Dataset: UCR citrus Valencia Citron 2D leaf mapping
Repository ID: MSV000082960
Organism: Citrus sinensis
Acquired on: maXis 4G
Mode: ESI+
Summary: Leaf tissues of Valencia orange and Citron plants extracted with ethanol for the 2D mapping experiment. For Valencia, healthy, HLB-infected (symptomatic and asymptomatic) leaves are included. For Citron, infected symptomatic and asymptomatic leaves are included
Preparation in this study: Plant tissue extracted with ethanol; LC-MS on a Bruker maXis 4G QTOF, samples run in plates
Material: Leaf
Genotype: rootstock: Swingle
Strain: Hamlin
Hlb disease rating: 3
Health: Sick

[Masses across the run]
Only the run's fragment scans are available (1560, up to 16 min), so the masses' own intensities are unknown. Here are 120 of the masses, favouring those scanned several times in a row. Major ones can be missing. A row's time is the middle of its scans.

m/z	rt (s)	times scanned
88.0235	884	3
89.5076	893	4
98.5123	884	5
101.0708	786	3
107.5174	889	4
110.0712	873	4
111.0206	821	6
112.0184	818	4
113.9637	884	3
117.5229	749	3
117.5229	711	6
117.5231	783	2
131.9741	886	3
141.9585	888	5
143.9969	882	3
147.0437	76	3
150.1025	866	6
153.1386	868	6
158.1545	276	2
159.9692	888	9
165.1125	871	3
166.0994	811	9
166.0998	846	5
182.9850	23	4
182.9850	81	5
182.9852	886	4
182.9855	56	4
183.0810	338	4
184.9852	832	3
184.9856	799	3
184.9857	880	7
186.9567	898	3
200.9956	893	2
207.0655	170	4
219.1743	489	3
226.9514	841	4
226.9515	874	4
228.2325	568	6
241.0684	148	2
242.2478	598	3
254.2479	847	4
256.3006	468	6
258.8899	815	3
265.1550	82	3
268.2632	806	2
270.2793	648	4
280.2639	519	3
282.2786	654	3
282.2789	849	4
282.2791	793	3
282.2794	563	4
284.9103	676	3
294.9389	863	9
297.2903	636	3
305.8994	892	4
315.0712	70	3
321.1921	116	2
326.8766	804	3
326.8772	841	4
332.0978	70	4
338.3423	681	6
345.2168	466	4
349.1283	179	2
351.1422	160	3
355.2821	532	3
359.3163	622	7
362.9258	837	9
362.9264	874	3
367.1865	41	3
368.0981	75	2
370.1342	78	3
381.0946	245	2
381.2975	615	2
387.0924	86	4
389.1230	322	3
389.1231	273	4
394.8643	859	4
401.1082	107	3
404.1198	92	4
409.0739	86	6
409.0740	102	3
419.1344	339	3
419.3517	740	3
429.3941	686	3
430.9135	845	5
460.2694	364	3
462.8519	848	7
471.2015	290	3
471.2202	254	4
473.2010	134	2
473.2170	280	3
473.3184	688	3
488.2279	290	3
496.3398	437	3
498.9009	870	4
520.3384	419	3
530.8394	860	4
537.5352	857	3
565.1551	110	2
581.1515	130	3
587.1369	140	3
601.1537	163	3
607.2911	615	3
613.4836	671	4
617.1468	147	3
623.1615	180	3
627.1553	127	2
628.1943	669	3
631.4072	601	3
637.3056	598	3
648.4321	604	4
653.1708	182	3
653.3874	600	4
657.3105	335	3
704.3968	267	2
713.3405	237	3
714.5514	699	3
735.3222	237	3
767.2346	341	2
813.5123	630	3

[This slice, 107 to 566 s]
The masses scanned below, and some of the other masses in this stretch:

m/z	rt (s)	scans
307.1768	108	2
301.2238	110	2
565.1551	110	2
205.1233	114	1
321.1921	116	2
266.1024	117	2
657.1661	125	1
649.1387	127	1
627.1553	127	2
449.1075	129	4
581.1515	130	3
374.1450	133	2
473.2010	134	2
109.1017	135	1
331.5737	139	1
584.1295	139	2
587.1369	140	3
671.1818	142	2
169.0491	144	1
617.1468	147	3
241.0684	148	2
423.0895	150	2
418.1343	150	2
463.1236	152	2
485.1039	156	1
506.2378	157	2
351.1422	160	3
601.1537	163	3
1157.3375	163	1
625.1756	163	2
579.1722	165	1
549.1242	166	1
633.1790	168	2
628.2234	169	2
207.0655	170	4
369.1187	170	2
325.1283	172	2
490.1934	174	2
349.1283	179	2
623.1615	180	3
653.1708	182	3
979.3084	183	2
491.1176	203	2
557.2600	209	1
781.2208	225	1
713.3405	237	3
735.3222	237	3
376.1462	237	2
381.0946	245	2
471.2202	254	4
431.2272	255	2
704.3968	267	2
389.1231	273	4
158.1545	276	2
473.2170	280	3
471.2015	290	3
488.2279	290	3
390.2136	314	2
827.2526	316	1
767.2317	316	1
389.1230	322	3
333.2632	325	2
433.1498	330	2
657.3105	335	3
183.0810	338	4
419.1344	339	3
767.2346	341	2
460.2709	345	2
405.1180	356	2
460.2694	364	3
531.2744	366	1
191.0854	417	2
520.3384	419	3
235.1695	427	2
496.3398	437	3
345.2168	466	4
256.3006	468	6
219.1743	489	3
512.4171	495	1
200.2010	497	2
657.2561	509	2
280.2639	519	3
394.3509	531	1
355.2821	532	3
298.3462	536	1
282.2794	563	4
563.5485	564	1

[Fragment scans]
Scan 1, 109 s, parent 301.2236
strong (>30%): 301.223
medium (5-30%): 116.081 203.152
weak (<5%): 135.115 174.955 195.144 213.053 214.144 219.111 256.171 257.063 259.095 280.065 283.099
By mass alone: 116.081 C4H10N3O+. Formula: undetermined. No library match.

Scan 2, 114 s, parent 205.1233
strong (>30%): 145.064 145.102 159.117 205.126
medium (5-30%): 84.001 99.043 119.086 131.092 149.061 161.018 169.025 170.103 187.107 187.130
Losses from the precursor: CH2O2 to 159.117, C4H8 to 149.061, C2H4O2 to 145.102. Formula candidates: C13H17O2+ 0.80. Assuming C13H17O2+: peaks explained: 159.117 C12H15+, 145.102 C11H13+, 145.064 C10H9O+, 119.086 C9H11+. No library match.

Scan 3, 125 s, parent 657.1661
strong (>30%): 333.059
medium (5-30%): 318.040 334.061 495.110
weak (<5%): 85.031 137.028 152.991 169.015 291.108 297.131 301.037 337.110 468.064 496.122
Losses from the precursor: C12H20O10 to 333.059. Formula: undetermined. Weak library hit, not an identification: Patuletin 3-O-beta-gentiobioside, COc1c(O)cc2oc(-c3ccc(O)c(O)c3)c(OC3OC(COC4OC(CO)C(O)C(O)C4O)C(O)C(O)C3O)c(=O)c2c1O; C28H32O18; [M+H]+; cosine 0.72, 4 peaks.

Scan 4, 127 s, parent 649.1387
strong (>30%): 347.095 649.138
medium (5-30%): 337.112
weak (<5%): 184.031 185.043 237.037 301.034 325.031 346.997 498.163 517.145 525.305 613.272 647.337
The ion is C27H30NaO17+. Class: Flavonoids.
Annotated peaks:
  649.138: precursor
  347.095: C12H20NaO10+
  325.031: C15H10NaO7+
  301.034: C15H9O7+
  237.037: C9H10NaO6+

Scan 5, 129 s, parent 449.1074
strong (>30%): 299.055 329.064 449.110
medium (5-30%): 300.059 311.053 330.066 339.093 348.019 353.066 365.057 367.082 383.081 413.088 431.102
The ion is C21H21O11+. Class: Flavonoids.
Annotated peaks:
  449.110: precursor
  413.088: C21H17O9+ (loss of 2 H2O)
  367.082: C20H15O7+
  353.066: C19H13O7+
  329.064: C17H13O7+ (loss of C4H8O4)
  299.055: C16H11O6+ (loss of C5H10O5)

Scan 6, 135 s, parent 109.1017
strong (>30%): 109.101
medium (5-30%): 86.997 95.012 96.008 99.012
Ion formula probably C8H13+. May be an in-source fragment.

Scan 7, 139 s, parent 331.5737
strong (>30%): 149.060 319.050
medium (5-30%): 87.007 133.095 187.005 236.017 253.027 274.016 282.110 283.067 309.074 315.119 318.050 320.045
By mass alone: 87.007 C3H3O3+. Formula: undetermined. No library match.

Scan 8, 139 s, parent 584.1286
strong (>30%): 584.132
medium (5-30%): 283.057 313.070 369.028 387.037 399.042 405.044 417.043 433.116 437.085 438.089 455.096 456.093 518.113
Formula: undetermined. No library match.

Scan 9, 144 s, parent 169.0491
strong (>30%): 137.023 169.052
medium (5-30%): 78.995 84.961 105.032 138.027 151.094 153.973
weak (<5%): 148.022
Losses from the precursor: CH4O to 137.023. Formula candidates: C8H9O4+ 0.29. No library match.

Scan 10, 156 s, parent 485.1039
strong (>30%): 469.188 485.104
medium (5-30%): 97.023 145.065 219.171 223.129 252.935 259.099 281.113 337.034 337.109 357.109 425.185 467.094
Ion formula probably C22H22NaO11+. Another ion of the same compound would help confirm this.

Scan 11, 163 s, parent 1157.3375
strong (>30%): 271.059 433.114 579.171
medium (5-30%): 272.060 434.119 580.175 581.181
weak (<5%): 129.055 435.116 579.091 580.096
Ion formula probably C54H61O28+.
Annotated peaks:
  433.114: C21H21O10+
  271.059: C15H11O5+

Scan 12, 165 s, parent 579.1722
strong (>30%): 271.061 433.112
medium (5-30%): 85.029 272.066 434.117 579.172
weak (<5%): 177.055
The ion is C27H31O14+.
Annotated peaks:
  579.172: precursor
  433.112: C21H21O10+ (loss of C6H10O4)
  271.061: C15H11O5+

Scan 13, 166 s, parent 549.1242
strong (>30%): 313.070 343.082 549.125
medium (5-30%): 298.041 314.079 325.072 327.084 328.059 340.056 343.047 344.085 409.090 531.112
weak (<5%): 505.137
Ion C25H25O14+, likely [M+H]+ of C25H24O14; structure open.
Annotated peaks:
  549.125: precursor
  531.112: C25H23O13+ (loss of H2O)
  409.090: C22H17O8+ (loss of C3H8O6)
  343.082: C18H15O7+
  343.047: C17H11O8+
  328.059: C17H12O7+•
  325.072: C18H13O6+
  314.079: C17H14O6+•
  313.070: C17H13O6+

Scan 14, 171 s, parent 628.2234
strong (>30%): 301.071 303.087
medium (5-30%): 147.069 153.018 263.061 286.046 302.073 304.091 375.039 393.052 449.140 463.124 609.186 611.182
Ion C28H38NO15+, likely [M+NH4]+ of C28H34O15; structure open.
Annotated peaks:
  463.124: C22H23O11+ (loss of C6H15NO4)
  393.052: C13H15NO13+•
  375.039: C10H15O15+
  303.087: C16H15O6+
  301.071: C16H13O6+
  263.061: C6H15O11+
  153.018: C7H5O4+

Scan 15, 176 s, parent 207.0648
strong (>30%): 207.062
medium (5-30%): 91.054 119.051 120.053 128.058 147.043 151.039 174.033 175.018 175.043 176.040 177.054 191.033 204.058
Losses from the precursor: CH2O to 177.054, C2H4O2 to 147.043. By mass alone: 91.054 C7H7+. Formula: undetermined. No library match.

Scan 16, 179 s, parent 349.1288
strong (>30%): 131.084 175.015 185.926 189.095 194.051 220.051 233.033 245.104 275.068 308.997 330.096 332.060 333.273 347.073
Ion formula probably C18H21O7+. May be an in-source fragment.

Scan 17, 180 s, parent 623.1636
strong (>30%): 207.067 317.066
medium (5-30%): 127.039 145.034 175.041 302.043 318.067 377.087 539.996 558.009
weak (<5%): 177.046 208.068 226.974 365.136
Ion C28H31O16+, likely [M+H]+ of C28H30O16; structure open. This scan alone may not settle the call.
Annotated peaks:
  377.087: C18H17O9+
  317.066: C16H13O7+
  127.039: C6H7O3+

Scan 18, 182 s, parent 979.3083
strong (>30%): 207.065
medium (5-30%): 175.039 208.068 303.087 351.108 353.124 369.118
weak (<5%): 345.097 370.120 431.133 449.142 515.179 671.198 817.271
Ion C45H55O24+, likely [M+H]+ of C45H54O24; structure open.
Annotated peaks:
  369.118: C17H21O9+
  353.124: C17H21O8+
  351.108: C17H19O8+
  303.087: C16H15O6+
  207.065: C11H11O4+
  175.039: C10H7O3+

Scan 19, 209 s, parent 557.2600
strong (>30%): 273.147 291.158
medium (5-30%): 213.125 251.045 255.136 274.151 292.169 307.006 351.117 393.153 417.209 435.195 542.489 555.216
The ion is C27H41O12+. This scan alone may not settle the call.

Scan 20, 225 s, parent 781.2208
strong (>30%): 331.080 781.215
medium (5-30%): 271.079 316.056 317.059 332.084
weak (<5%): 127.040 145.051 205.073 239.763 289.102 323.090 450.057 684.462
Ion formula probably C35H41O20+.
Annotated peaks:
  781.215: precursor
  331.080: C17H15O7+
  289.102: C23H13+

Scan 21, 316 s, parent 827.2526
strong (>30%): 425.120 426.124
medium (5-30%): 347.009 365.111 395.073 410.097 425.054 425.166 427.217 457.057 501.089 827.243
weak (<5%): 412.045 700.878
Ion formula probably C42H44NaO16+. Another ion of the same compound would help confirm this.
Annotated peaks:
  827.243: precursor
  501.089: C20H21O15+
  425.166: C17H29O12+
  425.120: C21H22NaO8+
  395.073: C19H16NaO8+

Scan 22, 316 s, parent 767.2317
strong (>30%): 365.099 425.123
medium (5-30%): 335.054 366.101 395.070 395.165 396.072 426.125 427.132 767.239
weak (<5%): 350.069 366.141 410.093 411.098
The ion is C40H40NaO14+.
Annotated peaks:
  767.239: precursor
  411.098: C27H16NaO3+
  395.165: C27H23O3+
  365.099: C19H18NaO6+
Ranked candidates for C20H20O7 [2M+Na]+:
  Tangeritin, COc1ccc(-c2cc(=O)c3c(OC)c(OC)c(OC)c(OC)c3o2)cc1: 0.17
  other: 0.83

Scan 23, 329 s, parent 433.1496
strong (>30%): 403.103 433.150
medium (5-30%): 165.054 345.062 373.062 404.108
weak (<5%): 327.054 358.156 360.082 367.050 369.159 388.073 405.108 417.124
Ion C22H25O9+, likely [M+H]+ of C22H24O9; structure open.
Annotated peaks:
  433.150: precursor
  403.103: C20H19O9+ (loss of C2H6)
  360.082: C18H16O8+•
  345.062: C17H13O8+ (loss of C5H12O)
  165.054: C9H9O3+
Ranked candidates for C22H24O9 [M+H]+:
  COc1c(O)ccc2c(C3OC(CO)C(O)C(O)C3O)c3cc(C)cc(O)c3c(O)c12: 0.13
  Agecorynin C, COc1cc(OC)c(-c2cc(=O)c3c(OC)c(OC)c(OC)c(OC)c3o2)cc1OC: 0.09
  COc1cc(-c2oc3c(OC)c(OC)cc(OC)c3c(=O)c2OC)cc(OC)c1OC: 0.03
  other: 0.75

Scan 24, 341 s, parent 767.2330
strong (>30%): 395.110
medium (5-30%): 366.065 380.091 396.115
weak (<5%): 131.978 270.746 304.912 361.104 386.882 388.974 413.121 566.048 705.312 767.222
The ion is C40H40NaO14+. Class: Flavonoids.

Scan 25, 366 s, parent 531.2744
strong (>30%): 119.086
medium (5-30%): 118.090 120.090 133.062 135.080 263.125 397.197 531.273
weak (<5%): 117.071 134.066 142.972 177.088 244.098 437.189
By mass alone: 135.080 C9H11O+, 119.086 C9H11+. Formula: undetermined. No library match.

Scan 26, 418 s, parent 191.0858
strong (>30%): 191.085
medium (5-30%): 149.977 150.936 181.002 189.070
Ion formula probably C15H11+.

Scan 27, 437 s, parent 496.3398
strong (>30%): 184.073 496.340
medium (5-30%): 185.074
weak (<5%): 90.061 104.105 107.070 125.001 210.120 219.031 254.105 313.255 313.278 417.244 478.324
The ion is C24H51NO7P+.
Annotated peaks:
  496.340: precursor
  184.073: C5H15NO4P+
  107.070: C4H11O3+

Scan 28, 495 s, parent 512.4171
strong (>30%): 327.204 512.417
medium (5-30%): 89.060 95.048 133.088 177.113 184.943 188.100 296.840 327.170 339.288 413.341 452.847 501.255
Ion formula probably C26H58NO8+.

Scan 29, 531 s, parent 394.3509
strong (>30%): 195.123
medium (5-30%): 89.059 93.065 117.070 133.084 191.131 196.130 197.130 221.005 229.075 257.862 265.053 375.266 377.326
By mass alone: 117.070 C9H9+, 89.059 C4H9O2+. Formula: undetermined. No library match.

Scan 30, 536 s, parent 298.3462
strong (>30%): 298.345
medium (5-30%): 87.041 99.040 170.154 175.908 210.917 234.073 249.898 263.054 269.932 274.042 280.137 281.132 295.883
Ion formula probably C20H44N+. This scan alone may not settle the call.

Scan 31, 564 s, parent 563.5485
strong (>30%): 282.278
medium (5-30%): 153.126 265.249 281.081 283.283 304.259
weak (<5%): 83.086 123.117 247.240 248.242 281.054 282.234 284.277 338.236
The ion is C36H71N2O2+. Class: Fatty Acyls.
Annotated peaks:
  282.278: C18H36NO+

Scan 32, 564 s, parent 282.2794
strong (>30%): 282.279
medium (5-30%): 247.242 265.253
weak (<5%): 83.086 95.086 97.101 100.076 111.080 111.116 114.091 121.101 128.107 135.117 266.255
The ion is C18H36NO+. Class: Fatty Acyls.
Annotated peaks:
  282.279: precursor
  265.253: C18H33O+ (loss of NH3)
  247.242: C18H31+ (loss of H2O + NH3)
  135.117: C10H15+
  128.107: C7H14NO+ (loss of C11H22)
  121.101: C9H13+
  114.091: C6H12NO+ (loss of C12H24)
  111.116: C8H15+ (loss of C10H21NO)
  111.080: C7H11O+ (loss of C11H25N)
  100.076: C5H10NO+ (loss of C13H26)
  97.101: C7H13+ (loss of C11H23NO)
  95.086: C7H11+ (loss of C11H25NO)
  83.086: C6H11+ (loss of C12H25NO)

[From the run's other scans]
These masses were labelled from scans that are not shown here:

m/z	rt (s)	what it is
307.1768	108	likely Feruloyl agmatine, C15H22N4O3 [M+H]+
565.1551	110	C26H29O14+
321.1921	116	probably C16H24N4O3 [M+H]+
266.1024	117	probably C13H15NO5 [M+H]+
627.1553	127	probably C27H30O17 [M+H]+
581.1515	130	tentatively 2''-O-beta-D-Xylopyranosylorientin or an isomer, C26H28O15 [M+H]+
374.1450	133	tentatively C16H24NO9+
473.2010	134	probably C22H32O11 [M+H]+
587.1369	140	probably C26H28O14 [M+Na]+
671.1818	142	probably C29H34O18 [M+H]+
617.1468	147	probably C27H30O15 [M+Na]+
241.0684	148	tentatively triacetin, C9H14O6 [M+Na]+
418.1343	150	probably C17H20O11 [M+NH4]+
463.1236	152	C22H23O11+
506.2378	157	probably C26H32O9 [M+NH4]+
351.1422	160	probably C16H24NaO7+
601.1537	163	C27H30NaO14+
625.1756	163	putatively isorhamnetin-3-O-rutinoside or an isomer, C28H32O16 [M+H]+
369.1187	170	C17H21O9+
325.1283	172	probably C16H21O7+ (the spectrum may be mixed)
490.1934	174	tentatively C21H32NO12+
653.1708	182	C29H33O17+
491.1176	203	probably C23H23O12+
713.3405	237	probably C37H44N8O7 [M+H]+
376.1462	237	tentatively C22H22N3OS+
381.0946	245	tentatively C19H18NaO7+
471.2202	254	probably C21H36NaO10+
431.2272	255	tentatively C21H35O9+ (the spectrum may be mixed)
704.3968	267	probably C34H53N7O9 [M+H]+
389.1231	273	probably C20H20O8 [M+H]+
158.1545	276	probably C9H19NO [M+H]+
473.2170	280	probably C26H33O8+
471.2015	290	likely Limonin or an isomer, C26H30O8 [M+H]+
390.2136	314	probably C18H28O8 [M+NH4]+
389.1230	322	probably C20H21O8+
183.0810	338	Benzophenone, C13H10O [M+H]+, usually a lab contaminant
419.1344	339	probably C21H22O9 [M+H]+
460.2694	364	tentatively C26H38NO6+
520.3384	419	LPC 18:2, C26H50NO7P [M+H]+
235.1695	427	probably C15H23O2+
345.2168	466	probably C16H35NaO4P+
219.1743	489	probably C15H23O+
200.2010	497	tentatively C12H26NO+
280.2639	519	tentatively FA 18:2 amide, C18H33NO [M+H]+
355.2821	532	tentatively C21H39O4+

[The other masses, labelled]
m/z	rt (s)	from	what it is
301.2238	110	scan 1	unassigned
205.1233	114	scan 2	unassigned
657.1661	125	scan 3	unassigned
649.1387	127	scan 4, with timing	probably [M+Na]+ of the molecule that gives 627.1553 (C27H30O17)
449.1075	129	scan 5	C21H21O11+
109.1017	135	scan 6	tentatively C8H13+
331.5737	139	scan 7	unassigned
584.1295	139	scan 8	unassigned
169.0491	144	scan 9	unassigned
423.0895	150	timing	probably [M+Na]+ of the molecule that gives 418.1343 (C17H20O11)
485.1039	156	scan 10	tentatively C22H22NaO11+
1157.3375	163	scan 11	tentatively C54H61O28+
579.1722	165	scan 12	C27H31O14+
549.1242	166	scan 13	probably C25H24O14 [M+H]+
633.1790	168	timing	probably [M+Na]+ of the molecule that gives 628.2234 (C28H34O15)
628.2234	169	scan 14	probably C28H34O15 [M+NH4]+
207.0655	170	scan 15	unassigned
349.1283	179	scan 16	tentatively C18H21O7+
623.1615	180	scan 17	probably C28H30O16 [M+H]+
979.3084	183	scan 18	probably C45H54O24 [M+H]+
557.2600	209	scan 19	probably C27H41O12+
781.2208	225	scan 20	tentatively C35H41O20+
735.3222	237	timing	probably [M+Na]+ of the molecule that gives 713.3405 (C37H44N8O7)
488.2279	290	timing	probably [M+NH4]+ of the molecule that gives 471.2015 (likely Limonin or an isomer)
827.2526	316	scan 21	tentatively C42H44NaO16+
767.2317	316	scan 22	C40H40NaO14+
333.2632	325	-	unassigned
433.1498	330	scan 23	probably C22H24O9 [M+H]+
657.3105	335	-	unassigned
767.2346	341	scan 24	C40H40NaO14+
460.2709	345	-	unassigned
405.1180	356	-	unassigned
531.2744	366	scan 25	unassigned
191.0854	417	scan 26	tentatively C15H11+
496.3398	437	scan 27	C24H51NO7P+
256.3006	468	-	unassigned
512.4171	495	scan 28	tentatively C26H58NO8+
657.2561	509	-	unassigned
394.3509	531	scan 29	unassigned
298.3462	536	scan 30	tentatively C20H44N+
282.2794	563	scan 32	C18H36NO+
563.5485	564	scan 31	C36H71N2O2+

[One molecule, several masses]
- At 127 s, 2 masses probably come from one molecule, C27H30O17: 627.1553 [M+H]+ and 649.1387 [M+Na]+.
- At 150 s, 2 masses probably come from one molecule, C17H20O11: 418.1343 [M+NH4]+ and 423.0895 [M+Na]+.
- At 169 s, 2 masses probably come from one molecule, C28H34O15: 628.2234 [M+NH4]+ and 633.1790 [M+Na]+.
- At 237 s, 2 masses probably come from one molecule, C37H44N8O7: 713.3405 [M+H]+ and 735.3222 [M+Na]+.
- At 290 s, 2 masses probably come from one molecule, likely Limonin or an isomer (C26H30O8): 471.2015 [M+H]+ and 488.2279 [M+NH4]+.